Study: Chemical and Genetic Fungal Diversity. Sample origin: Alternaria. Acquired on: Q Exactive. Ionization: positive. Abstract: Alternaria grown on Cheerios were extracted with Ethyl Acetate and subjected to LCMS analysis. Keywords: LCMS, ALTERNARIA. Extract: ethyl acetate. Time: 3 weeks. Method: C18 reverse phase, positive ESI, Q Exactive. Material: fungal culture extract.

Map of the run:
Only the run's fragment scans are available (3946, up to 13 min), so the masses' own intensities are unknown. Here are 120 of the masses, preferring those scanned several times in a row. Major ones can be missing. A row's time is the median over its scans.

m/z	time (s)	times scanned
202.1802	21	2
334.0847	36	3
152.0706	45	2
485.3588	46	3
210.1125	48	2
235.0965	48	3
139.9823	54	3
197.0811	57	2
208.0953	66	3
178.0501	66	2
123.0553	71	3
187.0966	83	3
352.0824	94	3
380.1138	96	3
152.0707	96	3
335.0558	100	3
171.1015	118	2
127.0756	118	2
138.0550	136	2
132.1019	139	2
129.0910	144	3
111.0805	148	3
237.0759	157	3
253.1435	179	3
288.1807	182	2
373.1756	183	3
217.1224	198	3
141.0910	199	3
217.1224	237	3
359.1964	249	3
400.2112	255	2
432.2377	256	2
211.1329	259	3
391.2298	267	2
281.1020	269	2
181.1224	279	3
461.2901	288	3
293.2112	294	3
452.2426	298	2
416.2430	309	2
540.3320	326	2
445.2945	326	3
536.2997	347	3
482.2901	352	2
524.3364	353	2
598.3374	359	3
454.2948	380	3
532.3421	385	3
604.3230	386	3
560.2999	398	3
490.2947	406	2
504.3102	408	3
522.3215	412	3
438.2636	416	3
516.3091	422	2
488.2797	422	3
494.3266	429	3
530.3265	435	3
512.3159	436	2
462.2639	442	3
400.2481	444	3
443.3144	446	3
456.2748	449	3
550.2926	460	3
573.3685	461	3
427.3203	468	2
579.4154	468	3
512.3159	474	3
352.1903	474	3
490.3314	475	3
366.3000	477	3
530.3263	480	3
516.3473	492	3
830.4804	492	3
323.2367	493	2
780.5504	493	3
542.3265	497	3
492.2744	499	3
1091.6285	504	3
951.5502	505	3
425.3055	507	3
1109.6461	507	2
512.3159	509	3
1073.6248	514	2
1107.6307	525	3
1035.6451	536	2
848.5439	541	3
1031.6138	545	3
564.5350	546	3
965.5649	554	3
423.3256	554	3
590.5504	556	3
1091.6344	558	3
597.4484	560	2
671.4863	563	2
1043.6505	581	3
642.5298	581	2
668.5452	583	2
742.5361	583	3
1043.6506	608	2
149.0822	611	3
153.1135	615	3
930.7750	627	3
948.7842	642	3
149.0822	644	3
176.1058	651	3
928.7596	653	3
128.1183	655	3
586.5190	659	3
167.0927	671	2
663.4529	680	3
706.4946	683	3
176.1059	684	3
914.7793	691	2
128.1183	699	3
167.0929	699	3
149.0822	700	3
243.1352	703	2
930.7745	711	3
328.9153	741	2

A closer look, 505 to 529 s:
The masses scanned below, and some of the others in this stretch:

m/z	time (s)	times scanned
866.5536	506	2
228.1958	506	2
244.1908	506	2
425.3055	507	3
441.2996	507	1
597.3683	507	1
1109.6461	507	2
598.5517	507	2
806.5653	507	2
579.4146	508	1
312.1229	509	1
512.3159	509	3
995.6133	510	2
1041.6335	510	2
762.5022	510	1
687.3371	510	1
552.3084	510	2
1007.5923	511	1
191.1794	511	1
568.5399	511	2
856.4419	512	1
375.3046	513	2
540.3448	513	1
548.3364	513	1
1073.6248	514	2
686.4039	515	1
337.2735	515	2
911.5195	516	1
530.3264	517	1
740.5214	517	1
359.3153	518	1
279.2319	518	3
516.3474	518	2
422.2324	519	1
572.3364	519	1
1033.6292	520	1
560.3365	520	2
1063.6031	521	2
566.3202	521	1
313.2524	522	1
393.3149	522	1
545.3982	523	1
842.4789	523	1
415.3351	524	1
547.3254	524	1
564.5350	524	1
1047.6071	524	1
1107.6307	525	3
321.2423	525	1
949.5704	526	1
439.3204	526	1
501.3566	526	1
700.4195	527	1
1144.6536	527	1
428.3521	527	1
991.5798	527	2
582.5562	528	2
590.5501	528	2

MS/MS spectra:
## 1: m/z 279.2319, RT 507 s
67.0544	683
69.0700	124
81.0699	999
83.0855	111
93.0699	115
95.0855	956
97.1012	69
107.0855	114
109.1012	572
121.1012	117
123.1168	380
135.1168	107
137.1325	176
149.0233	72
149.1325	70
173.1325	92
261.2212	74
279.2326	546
The ion is C18H31O2+. Confidence 1.00.
Annotated peaks:
- 279.2326 precursor
- 261.2212 C18H29O+ loss of H2O
- 149.1325 C11H17+
- 137.1325 C10H17+
- 123.1168 C9H15+
- 109.1012 C8H13+
- 107.0855 C8H11+
- 97.1012 C7H13+
- 95.0855 C7H11+
- 93.0699 C7H9+
- 83.0855 C6H11+
- 81.0699 C6H9+
- 69.0700 C5H9+
- 67.0544 C5H7+

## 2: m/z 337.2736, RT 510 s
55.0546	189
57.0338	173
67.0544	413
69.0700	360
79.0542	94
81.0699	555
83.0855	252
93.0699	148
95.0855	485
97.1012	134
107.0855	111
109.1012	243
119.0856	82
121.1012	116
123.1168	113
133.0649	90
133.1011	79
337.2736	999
The ion is C21H37O3+. Confidence 1.00.
Annotated peaks:
- 337.2736 precursor
- 133.0649 C9H9O+
- 123.1168 C9H15+
- 119.0856 C9H11+
- 109.1012 C8H13+
- 107.0855 C8H11+
- 97.1012 C7H13+
- 95.0855 C7H11+
- 93.0699 C7H9+
- 83.0855 C6H11+
- 81.0699 C6H9+
- 79.0542 C6H7+
- 69.0700 C5H9+
- 67.0544 C5H7+
- 57.0338 C3H5O+
- 55.0546 C4H7+

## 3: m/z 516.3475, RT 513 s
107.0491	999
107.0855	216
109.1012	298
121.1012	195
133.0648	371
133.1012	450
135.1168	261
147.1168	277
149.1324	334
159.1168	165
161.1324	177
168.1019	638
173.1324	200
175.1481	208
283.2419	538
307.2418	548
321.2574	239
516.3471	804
The ion is best explained as C34H46NO3+.
Annotated peaks:
- 516.3471 precursor
- 321.2574 C24H33+
- 307.2418 C23H31+
- 283.2419 C21H31+
- 175.1481 C13H19+
- 173.1324 C13H17+
- 168.1019 C9H14NO2+
- 161.1324 C12H17+
- 159.1168 C12H15+
- 149.1324 C11H17+
- 133.0648 C9H9O+
- 109.1012 C8H13+
- 107.0855 C8H11+
- 107.0491 C7H7O+

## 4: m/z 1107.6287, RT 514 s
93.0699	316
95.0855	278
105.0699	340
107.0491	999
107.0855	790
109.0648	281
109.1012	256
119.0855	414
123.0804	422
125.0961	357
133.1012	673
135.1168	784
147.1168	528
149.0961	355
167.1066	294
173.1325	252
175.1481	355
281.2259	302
Small ions: 173.1325 C13H17+, 149.0961 C10H13O+, 125.0961 C8H13O+, 123.0804 C8H11O+, 119.0855 C9H11+, 109.1012 C8H13+, 109.0648 C7H9O+, 107.0855 C8H11+, 107.0491 C7H7O+, 105.0699 C8H9+, 95.0855 C7H11+, 93.0699 C7H9+.

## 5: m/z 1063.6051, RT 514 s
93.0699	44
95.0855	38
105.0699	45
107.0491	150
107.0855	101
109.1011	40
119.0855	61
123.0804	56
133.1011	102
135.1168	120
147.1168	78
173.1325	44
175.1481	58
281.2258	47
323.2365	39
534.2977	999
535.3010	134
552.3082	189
Small ions: 123.0804 C8H11O+, 119.0855 C9H11+, 107.0855 C8H11+, 107.0491 C7H7O+.

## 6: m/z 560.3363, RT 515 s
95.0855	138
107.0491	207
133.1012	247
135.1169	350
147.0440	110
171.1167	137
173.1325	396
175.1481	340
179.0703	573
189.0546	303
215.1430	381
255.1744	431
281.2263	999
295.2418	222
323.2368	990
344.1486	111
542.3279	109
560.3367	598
Candidate ion formulas, none certain: C35H46NO5+, score 0.79. Assuming C35H46NO5+: assigned product ions: 542.3279 C35H44NO4+, 344.1486 C19H22NO5+, 323.2368 C23H31O+, 295.2418 C22H31+, 281.2263 C21H29+, 255.1744 C18H23O+, 215.1430 C15H19O+, 189.0546 C11H9O3+, 179.0703 C10H11O3+, 175.1481 C13H19+, 173.1325 C13H17+, 171.1167 C13H15+, 147.0440 C9H7O2+, 107.0491 C7H7O+, 95.0855 C7H11+.

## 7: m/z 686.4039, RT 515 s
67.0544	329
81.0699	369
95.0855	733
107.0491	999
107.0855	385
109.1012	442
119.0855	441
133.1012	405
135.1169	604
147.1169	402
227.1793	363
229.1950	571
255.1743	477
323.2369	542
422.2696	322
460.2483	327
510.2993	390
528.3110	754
Candidate ion formulas, none certain: C42H56NO7+, score 0.09. Small ions: 119.0855 C9H11+, 109.1012 C8H13+, 107.0855 C8H11+, 107.0491 C7H7O+, 95.0855 C7H11+, 81.0699 C6H9+, 67.0544 C5H7+.

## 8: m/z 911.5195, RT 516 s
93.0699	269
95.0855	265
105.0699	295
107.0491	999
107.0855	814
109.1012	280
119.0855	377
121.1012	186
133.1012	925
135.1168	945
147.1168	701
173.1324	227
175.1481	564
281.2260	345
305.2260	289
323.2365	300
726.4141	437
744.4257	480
Small ions: 173.1324 C13H17+, 119.0855 C9H11+, 109.1012 C8H13+, 107.0855 C8H11+, 107.0491 C7H7O+, 105.0699 C8H9+, 95.0855 C7H11+, 93.0699 C7H9+.

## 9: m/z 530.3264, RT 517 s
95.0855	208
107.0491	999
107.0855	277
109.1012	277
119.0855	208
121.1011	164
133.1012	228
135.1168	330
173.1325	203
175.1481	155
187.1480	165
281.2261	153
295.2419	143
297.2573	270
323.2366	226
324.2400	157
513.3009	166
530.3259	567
The ion is C34H44NO4+. Confidence 0.91.
Annotated peaks:
- 530.3259 precursor
- 513.3009 C34H41O4+ loss of NH3
- 323.2366 C23H31O+
- 297.2573 C22H33+
- 295.2419 C22H31+
- 281.2261 C21H29+
- 187.1480 C14H19+
- 175.1481 C13H19+
- 173.1325 C13H17+
- 119.0855 C9H11+
- 109.1012 C8H13+
- 107.0855 C8H11+
- 107.0491 C7H7O+
- 95.0855 C7H11+

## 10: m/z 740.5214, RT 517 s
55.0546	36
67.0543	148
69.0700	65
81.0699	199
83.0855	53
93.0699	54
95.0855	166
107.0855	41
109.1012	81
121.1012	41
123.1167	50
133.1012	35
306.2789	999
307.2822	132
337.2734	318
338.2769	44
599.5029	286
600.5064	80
Likely formula C41H74NO8P ([M+H]+, ion C41H75NO8P+). Confidence 0.99.
Annotated peaks:
- 599.5029 C39H67O4+
- 337.2734 C21H37O3+
- 306.2789 C20H36NO+
- 123.1167 C9H15+
- 109.1012 C8H13+
- 107.0855 C8H11+
- 95.0855 C7H11+
- 93.0699 C7H9+
- 83.0855 C6H11+
- 81.0699 C6H9+
- 69.0700 C5H9+
- 67.0543 C5H7+

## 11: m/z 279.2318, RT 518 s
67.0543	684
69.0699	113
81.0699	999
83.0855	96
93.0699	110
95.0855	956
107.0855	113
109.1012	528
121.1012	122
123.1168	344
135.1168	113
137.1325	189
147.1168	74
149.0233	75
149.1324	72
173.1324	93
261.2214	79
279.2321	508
The ion is C18H31O2+. Confidence 1.00.
Annotated peaks:
- 279.2321 precursor
- 261.2214 C18H29O+ loss of H2O
- 149.1324 C11H17+
- 137.1325 C10H17+
- 123.1168 C9H15+
- 109.1012 C8H13+
- 107.0855 C8H11+
- 95.0855 C7H11+
- 93.0699 C7H9+
- 83.0855 C6H11+
- 81.0699 C6H9+
- 69.0699 C5H9+
- 67.0543 C5H7+

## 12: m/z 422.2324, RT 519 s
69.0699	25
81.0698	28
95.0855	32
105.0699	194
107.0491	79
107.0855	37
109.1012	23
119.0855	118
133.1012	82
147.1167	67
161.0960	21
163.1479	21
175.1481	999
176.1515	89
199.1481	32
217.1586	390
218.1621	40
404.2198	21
The ion is C26H32NO4+. Confidence 0.98.
Annotated peaks:
- 217.1586 C15H21O+
- 175.1481 C13H19+
- 119.0855 C9H11+
- 107.0491 C7H7O+
- 105.0699 C8H9+

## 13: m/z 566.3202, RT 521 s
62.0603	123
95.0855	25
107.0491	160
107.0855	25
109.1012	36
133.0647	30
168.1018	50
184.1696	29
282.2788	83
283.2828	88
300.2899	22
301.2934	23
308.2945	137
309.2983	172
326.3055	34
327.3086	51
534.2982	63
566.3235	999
Small ions: 109.1012 C8H13+, 107.0855 C8H11+, 107.0491 C7H7O+, 95.0855 C7H11+, 62.0603 C2H8NO+.

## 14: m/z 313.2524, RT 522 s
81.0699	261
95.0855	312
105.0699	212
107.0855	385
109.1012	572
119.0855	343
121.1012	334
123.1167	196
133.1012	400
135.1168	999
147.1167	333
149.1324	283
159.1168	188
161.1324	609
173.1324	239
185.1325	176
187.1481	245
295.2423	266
The ion is C22H33O+. Confidence 1.00.
Annotated peaks:
- 295.2423 C22H31+ loss of H2O
- 187.1481 C14H19+
- 185.1325 C14H17+
- 173.1324 C13H17+
- 161.1324 C12H17+
- 159.1168 C12H15+
- 149.1324 C11H17+
- 123.1167 C9H15+
- 119.0855 C9H11+
- 109.1012 C8H13+
- 107.0855 C8H11+
- 105.0699 C8H9+
- 95.0855 C7H11+
- 81.0699 C6H9+

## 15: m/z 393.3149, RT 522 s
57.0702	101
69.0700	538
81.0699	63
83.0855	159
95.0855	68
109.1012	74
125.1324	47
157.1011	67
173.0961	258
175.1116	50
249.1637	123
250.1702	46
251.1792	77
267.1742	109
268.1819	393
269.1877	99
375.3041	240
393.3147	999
The ion is C28H41O+. This scan alone may not settle the call. Confidence 0.91.
Annotated peaks:
- 393.3147 precursor
- 375.3041 C28H39+ loss of H2O
- 268.1819 C19H24O+•
- 267.1742 C19H23O+
- 251.1792 C19H23+
- 249.1637 C19H21+
- 175.1116 C12H15O+
- 173.0961 C12H13O+
- 157.1011 C12H13+
- 125.1324 C9H17+
- 109.1012 C8H13+
- 95.0855 C7H11+
- 83.0855 C6H11+
- 81.0699 C6H9+
- 69.0700 C5H9+
- 57.0702 C4H9+

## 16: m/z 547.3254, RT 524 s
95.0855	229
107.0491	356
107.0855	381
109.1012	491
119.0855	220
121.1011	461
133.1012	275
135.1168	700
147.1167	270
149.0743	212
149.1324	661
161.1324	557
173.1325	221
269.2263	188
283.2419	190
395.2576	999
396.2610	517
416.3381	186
Small ions: 173.1325 C13H17+, 161.1324 C12H17+, 149.1324 C11H17+, 119.0855 C9H11+, 109.1012 C8H13+, 107.0855 C8H11+, 107.0491 C7H7O+, 95.0855 C7H11+.

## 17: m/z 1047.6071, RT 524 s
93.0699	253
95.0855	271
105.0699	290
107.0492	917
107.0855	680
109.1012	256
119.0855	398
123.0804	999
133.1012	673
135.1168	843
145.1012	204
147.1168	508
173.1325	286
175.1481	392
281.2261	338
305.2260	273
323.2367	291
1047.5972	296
Small ions: 173.1325 C13H17+, 145.1012 C11H13+, 123.0804 C8H11O+, 119.0855 C9H11+, 109.1012 C8H13+, 107.0855 C8H11+, 107.0492 C7H7O+, 105.0699 C8H9+, 95.0855 C7H11+, 93.0699 C7H9+.

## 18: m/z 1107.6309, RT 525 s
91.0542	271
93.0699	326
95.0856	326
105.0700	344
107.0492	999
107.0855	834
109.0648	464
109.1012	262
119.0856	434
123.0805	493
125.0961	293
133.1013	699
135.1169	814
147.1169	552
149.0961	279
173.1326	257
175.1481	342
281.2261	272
Small ions: 173.1326 C13H17+, 149.0961 C10H13O+, 125.0961 C8H13O+, 123.0805 C8H11O+, 119.0856 C9H11+, 109.1012 C8H13+, 109.0648 C7H9O+, 107.0855 C8H11+, 107.0492 C7H7O+, 105.0700 C8H9+, 95.0856 C7H11+, 93.0699 C7H9+, 91.0542 C7H7+. Commonly read as 91.0542 (benzyl or tropylium), though other structures fit.

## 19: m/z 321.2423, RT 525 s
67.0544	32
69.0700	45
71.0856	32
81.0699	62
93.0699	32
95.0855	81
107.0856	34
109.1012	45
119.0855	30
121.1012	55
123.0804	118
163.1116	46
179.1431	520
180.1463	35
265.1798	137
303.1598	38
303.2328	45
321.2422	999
A weak lead: FA 20:4;O, C20H32O3, [M+H]+. Confidence 0.52.
Annotated peaks:
- 321.2422 precursor
- 303.2328 C20H31O2+ loss of H2O
- 265.1798 C16H25O3+ loss of C4H8
- 179.1431 C12H19O+
- 163.1116 C11H15O+
- 123.0804 C8H11O+
- 119.0855 C9H11+
- 109.1012 C8H13+
- 107.0856 C8H11+
- 95.0855 C7H11+
- 93.0699 C7H9+
- 81.0699 C6H9+
- 71.0856 C5H11+
- 69.0700 C5H9+
- 67.0544 C5H7+

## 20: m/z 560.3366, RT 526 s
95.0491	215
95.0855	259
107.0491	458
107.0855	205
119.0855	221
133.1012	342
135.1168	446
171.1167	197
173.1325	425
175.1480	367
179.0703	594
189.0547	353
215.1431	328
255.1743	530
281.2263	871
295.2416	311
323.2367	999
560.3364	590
Candidate ion formulas, none certain: C35H46NO5+, score 0.77; C28H51NO8P+, score 0.22. Assuming C35H46NO5+: peaks explained: 323.2367 C23H31O+, 295.2416 C22H31+, 281.2263 C21H29+, 255.1743 C18H23O+, 215.1431 C15H19O+, 189.0547 C11H9O3+, 179.0703 C10H11O3+, 175.1480 C13H19+, 173.1325 C13H17+, 171.1167 C13H15+, 119.0855 C9H11+, 107.0855 C8H11+, 107.0491 C7H7O+, 95.0855 C7H11+, 95.0491 C6H7O+.

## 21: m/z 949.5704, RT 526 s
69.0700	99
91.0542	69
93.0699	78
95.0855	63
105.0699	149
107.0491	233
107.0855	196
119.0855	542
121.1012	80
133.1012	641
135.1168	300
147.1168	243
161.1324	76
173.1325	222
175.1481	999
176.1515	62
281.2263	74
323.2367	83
Small ions: 173.1325 C13H17+, 161.1324 C12H17+, 119.0855 C9H11+, 107.0855 C8H11+, 107.0491 C7H7O+, 105.0699 C8H9+, 95.0855 C7H11+, 93.0699 C7H9+, 91.0542 C7H7+, 69.0700 C5H9+.

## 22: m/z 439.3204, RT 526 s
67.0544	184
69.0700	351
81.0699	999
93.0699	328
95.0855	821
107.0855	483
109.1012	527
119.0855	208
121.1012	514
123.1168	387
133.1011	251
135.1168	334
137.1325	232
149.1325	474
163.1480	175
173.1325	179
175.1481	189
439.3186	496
Level 3: related to the [M+H]+ ion of a known compound, CC(=CCCC(C)C1CCC2(C)C3=CCC4C(C)(C)C(=O)CCC4(C)C3CCC12C)C(=O)O, with -CH4 (-16.0313 Da). Likely C29H42O3, observed as [M+H]+. The scaffold is a hypothesis.
Annotated peaks:
- 439.3186 precursor
- 175.1481 C13H19+
- 173.1325 C13H17+
- 163.1480 C12H19+
- 149.1325 C11H17+
- 137.1325 C10H17+
- 123.1168 C9H15+
- 119.0855 C9H11+
- 109.1012 C8H13+
- 107.0855 C8H11+
- 95.0855 C7H11+
- 93.0699 C7H9+
- 81.0699 C6H9+
- 69.0700 C5H9+
- 67.0544 C5H7+

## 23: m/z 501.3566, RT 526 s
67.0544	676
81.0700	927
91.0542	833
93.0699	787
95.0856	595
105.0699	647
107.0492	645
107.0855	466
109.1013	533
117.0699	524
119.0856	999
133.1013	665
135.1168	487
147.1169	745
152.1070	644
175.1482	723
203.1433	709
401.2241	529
Best ion formula, uncertain: C31H49O5+. Confidence 0.58.
Annotated peaks:
- 203.1433 C14H19O+
- 175.1482 C13H19+
- 119.0856 C9H11+
- 117.0699 C9H9+
- 109.1013 C8H13+
- 107.0855 C8H11+
- 107.0492 C7H7O+
- 105.0699 C8H9+
- 95.0856 C7H11+
- 93.0699 C7H9+
- 91.0542 C7H7+
- 81.0700 C6H9+
- 67.0544 C5H7+

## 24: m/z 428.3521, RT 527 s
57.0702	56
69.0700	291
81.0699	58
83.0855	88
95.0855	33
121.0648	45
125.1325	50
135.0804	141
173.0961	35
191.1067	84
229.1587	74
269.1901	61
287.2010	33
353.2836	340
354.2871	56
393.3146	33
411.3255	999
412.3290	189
The ion is C28H46NO2+. Confidence 1.00.
Annotated peaks:
- 411.3255 C28H43O2+ loss of NH3
- 353.2836 C25H37O+ loss of C3H9NO
- 269.1901 C19H25O+
- 229.1587 C16H21O+
- 191.1067 C12H15O2+
- 135.0804 C9H11O+
- 125.1325 C9H17+
- 121.0648 C8H9O+
- 83.0855 C6H11+
- 81.0699 C6H9+
- 69.0700 C5H9+
- 57.0702 C4H9+

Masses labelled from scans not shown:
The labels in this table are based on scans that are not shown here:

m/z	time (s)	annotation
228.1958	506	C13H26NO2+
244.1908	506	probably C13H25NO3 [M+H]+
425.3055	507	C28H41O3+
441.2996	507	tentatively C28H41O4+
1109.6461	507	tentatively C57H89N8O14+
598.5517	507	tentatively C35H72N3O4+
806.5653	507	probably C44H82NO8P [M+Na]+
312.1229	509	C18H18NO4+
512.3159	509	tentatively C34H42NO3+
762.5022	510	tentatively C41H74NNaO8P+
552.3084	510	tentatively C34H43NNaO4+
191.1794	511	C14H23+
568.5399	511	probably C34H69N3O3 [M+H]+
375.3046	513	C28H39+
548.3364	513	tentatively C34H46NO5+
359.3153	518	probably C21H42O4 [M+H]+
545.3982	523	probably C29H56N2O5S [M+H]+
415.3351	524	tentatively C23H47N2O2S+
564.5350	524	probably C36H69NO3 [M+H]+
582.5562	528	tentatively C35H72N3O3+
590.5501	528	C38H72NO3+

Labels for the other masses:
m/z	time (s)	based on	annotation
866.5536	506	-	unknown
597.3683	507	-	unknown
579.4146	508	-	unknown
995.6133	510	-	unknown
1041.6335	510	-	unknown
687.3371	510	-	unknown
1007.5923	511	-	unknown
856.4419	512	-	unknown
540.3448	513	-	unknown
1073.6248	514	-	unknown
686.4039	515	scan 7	unknown
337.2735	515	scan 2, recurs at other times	C21H37O3+ (perhaps background, or a peak's tail)
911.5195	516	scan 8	unknown
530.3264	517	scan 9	C34H44NO4+
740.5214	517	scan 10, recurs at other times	probably C41H74NO8P [M+H]+ (perhaps background, or a peak's tail)
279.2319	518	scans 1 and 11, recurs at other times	C18H31O2+ (perhaps background, or a peak's tail)
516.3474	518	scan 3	C34H46NO3+
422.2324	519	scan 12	C26H32NO4+
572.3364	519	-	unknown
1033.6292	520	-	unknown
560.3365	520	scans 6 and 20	unknown
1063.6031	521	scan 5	unknown
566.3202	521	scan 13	unknown
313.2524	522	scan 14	C22H33O+
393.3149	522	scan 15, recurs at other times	probably C28H41O+ (perhaps background, or a peak's tail)
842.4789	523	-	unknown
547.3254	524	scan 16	unknown
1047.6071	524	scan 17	unknown
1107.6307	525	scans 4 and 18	unknown
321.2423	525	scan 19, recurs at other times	tentatively FA 20:4;O, C20H32O3 [M+H]+ (perhaps background, or a peak's tail)
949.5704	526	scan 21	unknown
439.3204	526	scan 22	probably C29H42O3 [M+H]+
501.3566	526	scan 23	tentatively C31H49O5+
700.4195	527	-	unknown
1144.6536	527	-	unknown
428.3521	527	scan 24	C28H46NO2+
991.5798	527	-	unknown